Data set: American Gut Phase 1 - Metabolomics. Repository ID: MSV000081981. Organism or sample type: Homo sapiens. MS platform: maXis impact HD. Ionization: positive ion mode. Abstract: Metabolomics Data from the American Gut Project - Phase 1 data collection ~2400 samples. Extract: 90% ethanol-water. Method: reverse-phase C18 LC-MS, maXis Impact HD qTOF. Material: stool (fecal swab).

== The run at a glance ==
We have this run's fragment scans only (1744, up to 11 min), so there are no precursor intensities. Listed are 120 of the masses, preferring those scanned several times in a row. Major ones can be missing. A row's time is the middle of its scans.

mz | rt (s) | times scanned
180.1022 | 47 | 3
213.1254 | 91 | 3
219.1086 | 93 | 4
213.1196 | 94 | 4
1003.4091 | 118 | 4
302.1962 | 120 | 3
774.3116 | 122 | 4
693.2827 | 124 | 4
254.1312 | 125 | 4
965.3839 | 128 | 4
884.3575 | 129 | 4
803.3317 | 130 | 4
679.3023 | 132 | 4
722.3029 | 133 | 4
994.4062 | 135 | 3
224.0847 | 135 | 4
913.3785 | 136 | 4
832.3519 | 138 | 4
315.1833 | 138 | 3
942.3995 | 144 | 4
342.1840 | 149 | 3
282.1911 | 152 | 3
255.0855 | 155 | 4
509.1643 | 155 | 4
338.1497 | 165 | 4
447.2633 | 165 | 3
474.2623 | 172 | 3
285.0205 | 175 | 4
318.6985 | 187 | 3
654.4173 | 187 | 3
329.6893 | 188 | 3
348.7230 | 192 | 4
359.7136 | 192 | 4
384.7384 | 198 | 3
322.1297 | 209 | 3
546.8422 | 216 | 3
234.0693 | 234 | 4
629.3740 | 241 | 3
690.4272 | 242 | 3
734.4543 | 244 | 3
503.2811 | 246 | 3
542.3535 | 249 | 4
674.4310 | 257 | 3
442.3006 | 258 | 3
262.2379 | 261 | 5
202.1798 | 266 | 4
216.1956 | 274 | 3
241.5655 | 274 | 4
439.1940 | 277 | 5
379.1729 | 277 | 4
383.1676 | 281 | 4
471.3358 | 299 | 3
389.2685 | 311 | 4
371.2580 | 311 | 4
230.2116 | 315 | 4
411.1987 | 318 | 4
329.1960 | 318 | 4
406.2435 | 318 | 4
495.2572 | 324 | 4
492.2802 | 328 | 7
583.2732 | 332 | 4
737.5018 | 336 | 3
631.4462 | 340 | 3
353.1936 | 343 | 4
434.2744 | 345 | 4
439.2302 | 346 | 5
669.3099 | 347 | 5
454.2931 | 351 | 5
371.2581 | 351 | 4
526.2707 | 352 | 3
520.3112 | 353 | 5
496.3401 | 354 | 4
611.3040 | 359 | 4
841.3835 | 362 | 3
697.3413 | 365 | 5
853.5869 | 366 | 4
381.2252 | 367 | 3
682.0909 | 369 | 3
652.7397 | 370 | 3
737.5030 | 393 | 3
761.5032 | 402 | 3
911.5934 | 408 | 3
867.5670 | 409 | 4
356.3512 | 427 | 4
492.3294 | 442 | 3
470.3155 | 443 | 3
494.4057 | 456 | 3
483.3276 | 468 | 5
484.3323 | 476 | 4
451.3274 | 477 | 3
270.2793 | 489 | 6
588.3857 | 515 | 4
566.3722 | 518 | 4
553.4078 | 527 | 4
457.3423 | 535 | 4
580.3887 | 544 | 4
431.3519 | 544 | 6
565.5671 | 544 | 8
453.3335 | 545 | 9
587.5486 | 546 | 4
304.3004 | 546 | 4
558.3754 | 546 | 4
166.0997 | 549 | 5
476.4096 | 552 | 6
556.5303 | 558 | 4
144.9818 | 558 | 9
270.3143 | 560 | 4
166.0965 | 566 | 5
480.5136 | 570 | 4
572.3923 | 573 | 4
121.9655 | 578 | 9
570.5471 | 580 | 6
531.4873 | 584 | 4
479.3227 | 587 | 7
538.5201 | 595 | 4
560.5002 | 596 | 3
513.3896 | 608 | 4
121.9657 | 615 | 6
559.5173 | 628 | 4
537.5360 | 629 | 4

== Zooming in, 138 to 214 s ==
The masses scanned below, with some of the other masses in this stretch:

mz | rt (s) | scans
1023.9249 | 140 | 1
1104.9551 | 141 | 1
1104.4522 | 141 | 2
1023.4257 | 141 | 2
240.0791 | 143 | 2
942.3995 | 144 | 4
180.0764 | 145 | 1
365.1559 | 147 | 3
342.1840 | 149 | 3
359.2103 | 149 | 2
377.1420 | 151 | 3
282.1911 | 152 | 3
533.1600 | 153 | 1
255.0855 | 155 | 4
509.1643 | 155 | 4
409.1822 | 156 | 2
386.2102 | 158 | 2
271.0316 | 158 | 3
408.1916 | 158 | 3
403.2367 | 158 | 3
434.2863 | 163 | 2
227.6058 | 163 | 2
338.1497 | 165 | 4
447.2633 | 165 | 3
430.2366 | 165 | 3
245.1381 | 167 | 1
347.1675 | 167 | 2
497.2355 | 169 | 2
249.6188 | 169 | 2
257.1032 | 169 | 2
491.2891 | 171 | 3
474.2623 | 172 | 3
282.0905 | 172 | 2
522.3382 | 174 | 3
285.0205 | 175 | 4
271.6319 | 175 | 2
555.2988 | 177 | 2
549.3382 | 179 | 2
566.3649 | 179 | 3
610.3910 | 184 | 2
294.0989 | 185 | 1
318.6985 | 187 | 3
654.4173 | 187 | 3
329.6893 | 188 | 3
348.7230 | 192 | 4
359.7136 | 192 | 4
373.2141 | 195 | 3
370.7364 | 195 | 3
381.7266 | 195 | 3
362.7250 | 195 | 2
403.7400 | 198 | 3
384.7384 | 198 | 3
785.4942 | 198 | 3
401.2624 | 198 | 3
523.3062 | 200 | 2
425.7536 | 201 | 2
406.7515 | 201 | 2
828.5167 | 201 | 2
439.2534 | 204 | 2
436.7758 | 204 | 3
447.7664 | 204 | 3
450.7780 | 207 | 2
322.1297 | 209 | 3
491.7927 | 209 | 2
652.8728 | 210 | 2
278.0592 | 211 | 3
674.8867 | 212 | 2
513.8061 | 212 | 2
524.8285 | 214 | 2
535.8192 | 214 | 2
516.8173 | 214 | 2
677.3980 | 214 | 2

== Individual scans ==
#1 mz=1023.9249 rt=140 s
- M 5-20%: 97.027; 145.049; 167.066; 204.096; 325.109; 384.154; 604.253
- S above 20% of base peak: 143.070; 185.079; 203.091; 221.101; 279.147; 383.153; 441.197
No confident formula. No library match.

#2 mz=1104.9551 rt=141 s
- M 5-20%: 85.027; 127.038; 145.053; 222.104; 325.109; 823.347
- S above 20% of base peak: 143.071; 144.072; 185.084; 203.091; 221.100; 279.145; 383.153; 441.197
Fragments with one fitting formula: 143.071 C7H11O3+. No confident formula. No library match.

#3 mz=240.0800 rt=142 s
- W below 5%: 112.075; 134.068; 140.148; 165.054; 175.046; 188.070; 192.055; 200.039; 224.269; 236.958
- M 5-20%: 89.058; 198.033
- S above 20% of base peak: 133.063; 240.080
[M+H]+ of C10H13N3O2S: 6-propylsulfonyl-1H-benzimidazol-2-amine, CCCS(=O)(=O)c1ccc2nc(N)[nH]c2c1. Estimated probability 0.95. Class: Benzimidazoles.
Annotated peaks: 112.075: C6H10NO+; 133.063: C7H7N3+•; 198.033: C7H8N3O2S+ loss of C3H6; 240.080: C10H14N3O2S+ precursor
Structure candidates for C10H13N3O2S [M+H]+, most likely first: 6-propylsulfonyl-1H-benzimidazol-2-amine, CCCS(=O)(=O)c1ccc2nc(N)[nH]c2c1: 95%; not listed: 5%

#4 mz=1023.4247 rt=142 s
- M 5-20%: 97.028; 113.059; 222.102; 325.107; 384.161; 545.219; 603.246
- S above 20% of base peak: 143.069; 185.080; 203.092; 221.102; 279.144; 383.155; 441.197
No confident formula. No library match.

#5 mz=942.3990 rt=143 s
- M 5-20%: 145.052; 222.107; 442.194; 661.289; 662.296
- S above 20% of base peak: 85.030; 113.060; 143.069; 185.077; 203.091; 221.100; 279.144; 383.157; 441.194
Fragments with one fitting formula: 113.060 C6H9O2+. No confident formula. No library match.

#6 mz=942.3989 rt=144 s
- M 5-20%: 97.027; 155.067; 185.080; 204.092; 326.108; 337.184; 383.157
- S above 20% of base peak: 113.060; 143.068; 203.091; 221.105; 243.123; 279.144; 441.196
Fragments with one fitting formula: 113.060 C6H9O2+. No confident formula. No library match.

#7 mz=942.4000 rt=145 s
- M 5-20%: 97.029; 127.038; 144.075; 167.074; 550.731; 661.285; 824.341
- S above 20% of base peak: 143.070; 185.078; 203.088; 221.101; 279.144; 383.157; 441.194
Fragments with one fitting formula: 143.070 C7H11O3+, 97.029 C5H5O2+. No confident formula. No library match.

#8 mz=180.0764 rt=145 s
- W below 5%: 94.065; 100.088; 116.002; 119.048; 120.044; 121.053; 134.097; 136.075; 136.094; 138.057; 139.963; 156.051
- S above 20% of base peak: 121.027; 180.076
Likely formula C8H9N3O2 ([M+H]+, ion C8H10N3O2+). Estimated probability 0.95.
Annotated peaks: 94.065: C6H8N+ loss of C2H2N2O2; 120.044: C7H6NO+ loss of CH4N2O; 121.027: C7H5O2+ loss of CH5N3
Structure candidates for C8H9N3O2 [M+H]+, most likely first: 4-carbamimidamidobenzoic acid, N=C(N)Nc1ccc(C(=O)O)cc1: 38%; not listed: 62%

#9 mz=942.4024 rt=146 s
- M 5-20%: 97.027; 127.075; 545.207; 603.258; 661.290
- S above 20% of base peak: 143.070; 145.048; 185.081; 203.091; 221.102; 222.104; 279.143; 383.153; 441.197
Ion formula probably C40H56N13O14+. This ion alone may not settle the call. Estimated probability 0.64.
Annotated peaks: 97.027: C3H3N3O+•; 127.075: C7H11O2+; 143.070: C7H11O3+; 203.091: C9H15O5+

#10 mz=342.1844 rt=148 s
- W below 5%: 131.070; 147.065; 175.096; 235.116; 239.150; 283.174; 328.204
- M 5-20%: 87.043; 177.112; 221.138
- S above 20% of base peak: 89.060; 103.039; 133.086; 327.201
Likely magnesium adduct ion: MgC18H28N3S+. Estimated probability 0.64.

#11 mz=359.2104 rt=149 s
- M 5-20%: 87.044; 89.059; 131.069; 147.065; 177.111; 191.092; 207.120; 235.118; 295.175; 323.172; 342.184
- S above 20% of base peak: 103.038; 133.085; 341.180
Likely magnesium adduct ion: MgC17H35O4S+. Estimated probability 0.81.

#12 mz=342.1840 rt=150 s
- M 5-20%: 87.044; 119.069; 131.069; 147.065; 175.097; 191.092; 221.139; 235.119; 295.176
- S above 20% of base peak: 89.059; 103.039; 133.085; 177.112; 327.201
Likely magnesium adduct ion: MgC18H28N3S+. Estimated probability 0.64.

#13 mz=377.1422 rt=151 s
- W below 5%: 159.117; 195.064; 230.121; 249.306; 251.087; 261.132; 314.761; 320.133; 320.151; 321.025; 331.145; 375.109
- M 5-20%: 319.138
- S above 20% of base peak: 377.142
Ion formula probably C14H26NaO10+. A better scan would help confirm this. Estimated probability 0.77.
Annotated peaks: 159.117: C12H15+; 195.064: C10H11O4+; 319.138: C14H23O8+; 377.142: C14H26NaO10+ precursor

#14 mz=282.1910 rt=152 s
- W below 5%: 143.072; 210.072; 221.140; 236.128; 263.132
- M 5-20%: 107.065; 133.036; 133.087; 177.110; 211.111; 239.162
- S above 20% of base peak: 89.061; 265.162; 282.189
Composition C12H28NO6+; not identified further. A better scan would help confirm this.

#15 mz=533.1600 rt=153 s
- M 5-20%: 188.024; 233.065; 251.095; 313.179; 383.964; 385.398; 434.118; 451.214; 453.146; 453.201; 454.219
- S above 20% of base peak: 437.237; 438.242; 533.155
Mass differences fit SO3 to 453.201. No confident formula. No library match.

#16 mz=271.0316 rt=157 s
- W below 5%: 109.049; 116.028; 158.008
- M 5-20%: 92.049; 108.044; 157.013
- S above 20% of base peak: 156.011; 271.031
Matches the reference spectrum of sulfamethizole. Formula C9H10N4O2S2, ion [M+H]+, structure Cc1nnc(NS(=O)(=O)c2ccc(N)cc2)s1.
Annotated peaks: 92.049: C6H6N+ (piece *c1ccc(N)cc1); 108.044: C6H6NO+; 116.028: C3H6N3S+; 156.011: C6H6NO2S+ (piece *S(=O)(=O)c1ccc(N)cc1); 271.031: C9H11N4O2S2+ precursor

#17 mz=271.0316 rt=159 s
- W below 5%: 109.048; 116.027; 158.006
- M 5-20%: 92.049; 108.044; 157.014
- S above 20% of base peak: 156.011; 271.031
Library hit: sulfamethizole; C9H10N4O2S2; [M+H]+; Cc1nnc(NS(=O)(=O)c2ccc(N)cc2)s1. Compound class: Benzenoids > Benzene and substituted derivatives.
Annotated peaks: 92.049: C6H6N+ (piece *c1ccc(N)cc1); 108.044: C6H6NO+; 116.027: C3H6N3S+; 156.011: C6H6NO2S+ (piece *S(=O)(=O)c1ccc(N)cc1); 271.031: C9H11N4O2S2+ precursor

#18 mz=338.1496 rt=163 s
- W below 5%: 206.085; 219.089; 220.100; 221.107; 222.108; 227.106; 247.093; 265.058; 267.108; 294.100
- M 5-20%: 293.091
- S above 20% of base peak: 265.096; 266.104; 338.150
C19H19N3O3, seen as [M+H]+. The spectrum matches Zolpidem carboxylic acid, Cc1ccc2nc(-c3ccc(C(=O)O)cc3)c(CC(=O)N(C)C)n2c1 (MSI level 2). Compound class: Organoheterocyclic compounds / Azoles.
Annotated peaks: 221.107: C15H13N2+; 265.096: C16H13N2O2+ (piece *Cc1c(-c2ccc(C(=O)O)cc2)nc2ccc(C)cn12); 266.104: C16H14N2O2+•; 293.091: C17H13N2O3+ loss of C2H7N; 338.150: C19H20N3O3+ precursor

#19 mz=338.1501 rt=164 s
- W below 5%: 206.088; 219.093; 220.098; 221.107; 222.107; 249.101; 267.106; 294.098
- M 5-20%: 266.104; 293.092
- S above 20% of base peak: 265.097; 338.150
[M+H]+ of Zolpidem carboxylic acid (C19H19N3O3); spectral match. Cc1ccc2nc(-c3ccc(C(=O)O)cc3)c(CC(=O)N(C)C)n2c1. Compound class: Organoheterocyclic compounds > Azoles.
Annotated peaks: 220.098: C15H12N2+•; 221.107: C15H13N2+; 249.101: C16H13N2O+ loss of C3H7NO2; 265.097: C16H13N2O2+ (piece *Cc1c(-c2ccc(C(=O)O)cc2)nc2ccc(C)cn12); 266.104: C16H14N2O2+•; 293.092: C17H13N2O3+ loss of C2H7N; 338.150: C19H20N3O3+ precursor

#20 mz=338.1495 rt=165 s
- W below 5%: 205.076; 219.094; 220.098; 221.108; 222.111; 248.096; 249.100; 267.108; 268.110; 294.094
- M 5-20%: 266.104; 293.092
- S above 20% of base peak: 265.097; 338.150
[M+H]+, C19H19N3O3, Cc1ccc2nc(-c3ccc(C(=O)O)cc3)c(CC(=O)N(C)C)n2c1, Zolpidem carboxylic acid [level 2]. (Azoles).
Annotated peaks: 220.098: C15H12N2+•; 221.108: C15H13N2+; 265.097: C16H13N2O2+ (piece *Cc1c(-c2ccc(C(=O)O)cc2)nc2ccc(C)cn12); 266.104: C16H14N2O2+•; 293.092: C17H13N2O3+ loss of C2H7N; 338.150: C19H20N3O3+ precursor

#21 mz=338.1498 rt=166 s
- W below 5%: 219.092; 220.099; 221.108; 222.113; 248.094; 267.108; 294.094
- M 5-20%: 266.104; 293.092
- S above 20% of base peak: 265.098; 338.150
C19H19N3O3, seen as [M+H]+. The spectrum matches Zolpidem carboxylic acid, Cc1ccc2nc(-c3ccc(C(=O)O)cc3)c(CC(=O)N(C)C)n2c1 (MSI level 2).
Annotated peaks: 219.092: C15H11N2+; 221.108: C15H13N2+; 265.098: C16H13N2O2+ (piece *Cc1c(-c2ccc(C(=O)O)cc2)nc2ccc(C)cn12); 266.104: C16H14N2O2+•; 293.092: C17H13N2O3+ loss of C2H7N; 338.150: C19H20N3O3+ precursor

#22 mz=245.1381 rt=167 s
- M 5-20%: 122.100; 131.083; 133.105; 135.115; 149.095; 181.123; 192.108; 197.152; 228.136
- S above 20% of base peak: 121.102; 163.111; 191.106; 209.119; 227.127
Likely formula C12H20O5 ([M+H]+, ion C12H21O5+). Estimated probability 0.94.
Annotated peaks: 121.102: C9H13+; 149.095: C10H13O+; 163.111: C11H15O+; 181.123: C11H17O2+ loss of CH2O2 + H2O; 191.106: C12H15O2+ loss of 3 H2O; 227.127: C12H19O4+ loss of H2O

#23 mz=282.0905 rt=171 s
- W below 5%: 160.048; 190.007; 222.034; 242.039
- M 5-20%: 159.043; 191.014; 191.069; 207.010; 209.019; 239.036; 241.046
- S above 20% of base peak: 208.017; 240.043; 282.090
[M+H]+, C12H15N3O3S, n1c(NC(=O)OC)[nH]c2ccc([S+]([O-])CCC)cc12, Albendazole oxide [level 2]. Compound class: Organoheterocyclic compounds / Benzimidazoles.
Annotated peaks: 159.043: C8H5N3O+•; 191.069: C11H11O3+ loss of CH5N3S; 207.010: C10H7O3S+ loss of C2H9N3; 208.017: C8H6N3O2S+ loss of C4H10O; 222.034: C9H8N3O2S+ loss of C3H8O; 239.036: C9H9N3O3S+•; 240.043: C9H10N3O3S+ loss of C3H6; 282.090: C12H16N3O3S+ precursor

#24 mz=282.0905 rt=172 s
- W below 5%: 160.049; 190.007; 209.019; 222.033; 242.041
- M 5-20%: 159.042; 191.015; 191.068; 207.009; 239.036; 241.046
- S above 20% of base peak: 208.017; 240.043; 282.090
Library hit: Albendazole oxide; C12H15N3O3S; [M+H]+; CCC[S+]([O-])c1ccc2[nH]c(NC(=O)OC)nc2c1. (Benzimidazoles).
Annotated peaks: 159.042: C8H5N3O+•; 191.015: C10H7O2S+ loss of C2H9N3O; 208.017: C8H6N3O2S+ loss of C4H10O; 222.033: C9H8N3O2S+ loss of C3H8O; 239.036: C9H9N3O3S+•; 240.043: C9H10N3O3S+ loss of C3H6; 282.090: C12H16N3O3S+ precursor

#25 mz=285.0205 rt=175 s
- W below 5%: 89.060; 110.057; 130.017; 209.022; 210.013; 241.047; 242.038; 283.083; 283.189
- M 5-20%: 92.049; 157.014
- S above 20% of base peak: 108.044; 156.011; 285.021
[M+H]+ of C10H9ClN4O2S. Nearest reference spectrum Sulfachloropyridazine, Nc1ccc(S(=O)(=O)Nc2ccc(Cl)nn2)cc1; the fit is partial, so an isomer is as likely. The spectrum does not separate it from Sulfaclozine (Nc1ccc(S(=O)(=O)Nc2cncc(Cl)n2)cc1). Compound class: Benzenoids > Benzene and substituted derivatives.
Annotated peaks: 92.049: C6H6N+; 108.044: C6H6NO+; 130.017: C4H5ClN3+; 156.011: C6H6NO2S+; 285.021: C10H10ClN4O2S+ precursor

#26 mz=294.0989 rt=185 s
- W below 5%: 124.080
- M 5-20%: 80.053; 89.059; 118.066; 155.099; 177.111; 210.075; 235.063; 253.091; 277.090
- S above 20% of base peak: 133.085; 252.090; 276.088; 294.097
Mass differences fit H2O to 276.088, C6H8O6 to 118.066. Fragments with one fitting formula: 118.066 C8H8N+, 89.059 C4H9O2+. Ranked ion formulas (unconfirmed): C11H20NO6S+, score 0.08. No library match.

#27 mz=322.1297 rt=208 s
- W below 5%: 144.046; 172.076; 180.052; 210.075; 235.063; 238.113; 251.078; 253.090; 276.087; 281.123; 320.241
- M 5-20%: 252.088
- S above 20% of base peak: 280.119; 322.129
Likely formula C17H15N5O2 ([M+H]+, ion C17H16N5O2+). Estimated probability 0.96. Class: Benzene and substituted derivatives.
Annotated peaks: 172.076: C11H10NO+; 235.063: C15H9NO2+•; 251.078: C13H9N5O+•; 252.088: C13H10N5O+ loss of C4H6O; 276.087: C15H10N5O+ loss of C2H6O; 280.119: C15H14N5O+ loss of C2H2O; 322.129: C17H16N5O2+ precursor
Structure candidates for C17H15N5O2 [M+H]+, most likely first: CCN(C(C)=O)c1cccc(-c2cc(=O)[nH]c3c(C#N)cnn23)c1: 35%; not listed: 65%

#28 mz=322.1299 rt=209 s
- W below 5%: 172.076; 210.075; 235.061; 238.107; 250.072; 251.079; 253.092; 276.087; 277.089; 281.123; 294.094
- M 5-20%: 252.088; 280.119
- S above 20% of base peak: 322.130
Likely formula C17H15N5O2 ([M+H]+, ion C17H16N5O2+). Estimated probability 0.98. Class: Benzene and substituted derivatives.
Annotated peaks: 172.076: C11H10NO+; 235.061: C13H7N4O+ loss of C4H9NO; 238.107: C13H12N5+ loss of C4H4O2; 250.072: C13H8N5O+ loss of C4H8O; 251.079: C13H9N5O+•; 252.088: C13H10N5O+ loss of C4H6O; 276.087: C15H10N5O+ loss of C2H6O; 280.119: C15H14N5O+ loss of C2H2O; 322.130: C17H16N5O2+ precursor
Structure candidates for C17H15N5O2 [M+H]+, most likely first: CCN(C(C)=O)c1cccc(-c2cc(=O)[nH]c3c(C#N)cnn23)c1: 35%; not listed: 65%

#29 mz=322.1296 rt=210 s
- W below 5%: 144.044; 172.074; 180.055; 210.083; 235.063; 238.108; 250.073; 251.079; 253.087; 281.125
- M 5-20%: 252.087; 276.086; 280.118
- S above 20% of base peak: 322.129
Likely formula C17H15N5O2 ([M+H]+, ion C17H16N5O2+). Estimated probability 0.97. Class: Benzene and substituted derivatives.
Annotated peaks: 144.044: C9H6NO+; 180.055: C11H6N3+; 238.108: C13H12N5+ loss of C4H4O2; 250.073: C13H8N5O+ loss of C4H8O; 251.079: C13H9N5O+•; 252.087: C13H10N5O+ loss of C4H6O; 276.086: C15H10N5O+ loss of C2H6O; 280.118: C15H14N5O+ loss of C2H2O; 281.125: C15H15N5O+•; 322.129: C17H16N5O2+ precursor
Structure candidates for C17H15N5O2 [M+H]+, most likely first: CCN(C(C)=O)c1cccc(-c2cc(=O)[nH]c3c(C#N)cnn23)c1: 35%; not listed: 65%

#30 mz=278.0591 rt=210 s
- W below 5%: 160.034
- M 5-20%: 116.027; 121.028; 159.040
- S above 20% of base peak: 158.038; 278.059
Likely formula C12H11N3O3S ([M+H]+, ion C12H12N3O3S+). Estimated probability 0.98. Class: Benzene and substituted derivatives.
Annotated peaks: 116.027: C3H6N3S+; 121.028: C7H5O2+; 158.038: C5H8N3OS+; 278.059: C12H12N3O3S+ precursor
Structure candidates for C12H11N3O3S [M+H]+, most likely first: N-(5-acetamido-1,3-thiazol-2-yl)-2-hydroxybenzamide, CC(=O)Nc1cnc(NC(=O)c2ccccc2O)s1: 21%; not listed: 79%

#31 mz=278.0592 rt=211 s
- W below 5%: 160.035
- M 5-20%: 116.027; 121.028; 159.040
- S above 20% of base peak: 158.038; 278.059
Likely formula C12H11N3O3S ([M+H]+, ion C12H12N3O3S+). Estimated probability 0.98. Class: Benzene and substituted derivatives.
Annotated peaks: 116.027: C3H6N3S+; 121.028: C7H5O2+; 158.038: C5H8N3OS+; 278.059: C12H12N3O3S+ precursor
Structure candidates for C12H11N3O3S [M+H]+, most likely first: N-(5-acetamido-1,3-thiazol-2-yl)-2-hydroxybenzamide, CC(=O)Nc1cnc(NC(=O)c2ccccc2O)s1: 21%; not listed: 79%

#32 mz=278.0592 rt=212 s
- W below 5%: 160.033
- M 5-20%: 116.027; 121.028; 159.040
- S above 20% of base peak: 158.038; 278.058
Likely formula C12H11N3O3S ([M+H]+, ion C12H12N3O3S+). Estimated probability 0.98. Class: Benzene and substituted derivatives.
Annotated peaks: 116.027: C3H6N3S+; 121.028: C7H5O2+; 158.038: C5H8N3OS+; 278.058: C12H12N3O3S+ precursor
Structure candidates for C12H11N3O3S [M+H]+, most likely first: N-(5-acetamido-1,3-thiazol-2-yl)-2-hydroxybenzamide, CC(=O)Nc1cnc(NC(=O)c2ccccc2O)s1: 21%; not listed: 79%

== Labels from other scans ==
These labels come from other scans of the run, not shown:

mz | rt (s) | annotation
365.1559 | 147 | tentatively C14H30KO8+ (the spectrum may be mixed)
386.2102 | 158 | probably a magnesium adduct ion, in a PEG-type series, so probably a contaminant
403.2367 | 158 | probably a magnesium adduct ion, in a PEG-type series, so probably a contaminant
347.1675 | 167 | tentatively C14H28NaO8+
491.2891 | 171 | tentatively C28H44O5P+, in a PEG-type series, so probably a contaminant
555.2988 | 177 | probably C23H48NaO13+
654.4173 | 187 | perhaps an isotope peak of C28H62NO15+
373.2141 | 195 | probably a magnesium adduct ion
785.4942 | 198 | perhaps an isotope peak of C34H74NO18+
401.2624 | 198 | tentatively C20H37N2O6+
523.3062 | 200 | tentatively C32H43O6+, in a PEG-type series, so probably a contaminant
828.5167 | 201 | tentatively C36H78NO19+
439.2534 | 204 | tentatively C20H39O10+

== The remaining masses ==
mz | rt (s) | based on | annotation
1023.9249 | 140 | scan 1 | unknown
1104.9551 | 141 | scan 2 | unknown
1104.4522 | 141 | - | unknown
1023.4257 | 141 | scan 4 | unknown
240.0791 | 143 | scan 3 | 6-propylsulfonyl-1H-benzimidazol-2-amine, C10H13N3O2S [M+H]+
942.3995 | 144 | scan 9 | tentatively C40H56N13O14+
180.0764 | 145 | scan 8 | probably C8H9N3O2 [M+H]+
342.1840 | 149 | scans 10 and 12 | probably a magnesium adduct ion, in a PEG-type series, so probably a contaminant
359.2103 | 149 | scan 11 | probably a magnesium adduct ion, in a PEG-type series, so probably a contaminant
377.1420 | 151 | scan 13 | tentatively C14H26NaO10+
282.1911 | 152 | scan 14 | probably C12H28NO6+
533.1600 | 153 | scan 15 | unknown
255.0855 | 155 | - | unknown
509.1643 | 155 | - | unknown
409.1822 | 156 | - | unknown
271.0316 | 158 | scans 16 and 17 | putatively sulfamethizole, C9H10N4O2S2 [M+H]+, often an added standard
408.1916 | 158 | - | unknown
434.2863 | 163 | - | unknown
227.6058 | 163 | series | probably a PEG-type polymer or detergent, one of a series with steps of C2H4O
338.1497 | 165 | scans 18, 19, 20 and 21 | putatively Zolpidem carboxylic acid, C19H19N3O3 [M+H]+
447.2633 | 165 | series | probably a PEG-type polymer or detergent, one of a series with steps of C2H4O
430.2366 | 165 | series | probably a PEG-type polymer or detergent, one of a series with steps of C2H4O
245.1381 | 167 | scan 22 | probably C12H20O5 [M+H]+
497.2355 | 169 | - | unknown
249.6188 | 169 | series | probably a PEG-type polymer or detergent, one of a series with steps of C2H4O
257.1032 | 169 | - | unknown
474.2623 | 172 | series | probably a PEG-type polymer or detergent, one of a series with steps of C2H4O
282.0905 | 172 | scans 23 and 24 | putatively Albendazole oxide, C12H15N3O3S [M+H]+
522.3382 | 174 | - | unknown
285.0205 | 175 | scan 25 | tentatively Sulfachloropyridazine or an isomer, C10H9ClN4O2S [M+H]+, often an added standard
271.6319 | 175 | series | probably a PEG-type polymer or detergent, one of a series with steps of C2H4O
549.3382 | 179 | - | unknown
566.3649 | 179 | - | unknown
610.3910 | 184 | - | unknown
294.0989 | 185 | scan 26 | unknown
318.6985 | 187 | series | probably a PEG-type polymer or detergent, one of a series with steps of C2H4O
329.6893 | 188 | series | probably a PEG-type polymer or detergent, one of a series with steps of C2H4O
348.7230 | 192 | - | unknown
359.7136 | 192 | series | probably a PEG-type polymer or detergent, one of a series with steps of C2H4O
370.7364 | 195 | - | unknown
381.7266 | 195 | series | probably a PEG-type polymer or detergent, one of a series with steps of C2H4O
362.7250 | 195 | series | probably a PEG-type polymer or detergent, one of a series with steps of C2H4O
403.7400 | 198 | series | probably a PEG-type polymer or detergent, one of a series with steps of C2H4O
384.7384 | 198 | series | probably a PEG-type polymer or detergent, one of a series with steps of C2H4O
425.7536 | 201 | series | probably a PEG-type polymer or detergent, one of a series with steps of C2H4O
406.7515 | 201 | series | probably a PEG-type polymer or detergent, one of a series with steps of C2H4O
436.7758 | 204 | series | probably a PEG-type polymer or detergent, one of a series with steps of C2H4O
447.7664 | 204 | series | probably a PEG-type polymer or detergent, one of a series with steps of C2H4O
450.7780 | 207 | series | probably a PEG-type polymer or detergent, one of a series with steps of C2H4O
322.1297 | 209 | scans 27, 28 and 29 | probably C17H15N5O2 [M+H]+
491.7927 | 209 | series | probably a PEG-type polymer or detergent, one of a series with steps of C2H4O
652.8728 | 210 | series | probably a PEG-type polymer or detergent, one of a series with steps of C2H4O
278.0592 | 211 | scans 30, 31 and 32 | probably C12H11N3O3S [M+H]+
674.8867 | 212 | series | probably a PEG-type polymer or detergent, one of a series with steps of C2H4O
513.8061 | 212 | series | probably a PEG-type polymer or detergent, one of a series with steps of C2H4O
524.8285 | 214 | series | probably a PEG-type polymer or detergent, one of a series with steps of C2H4O
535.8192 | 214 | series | probably a PEG-type polymer or detergent, one of a series with steps of C2H4O
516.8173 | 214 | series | probably a PEG-type polymer or detergent, one of a series with steps of C2H4O
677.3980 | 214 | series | probably a PEG-type polymer or detergent, one of a series with steps of C2H4O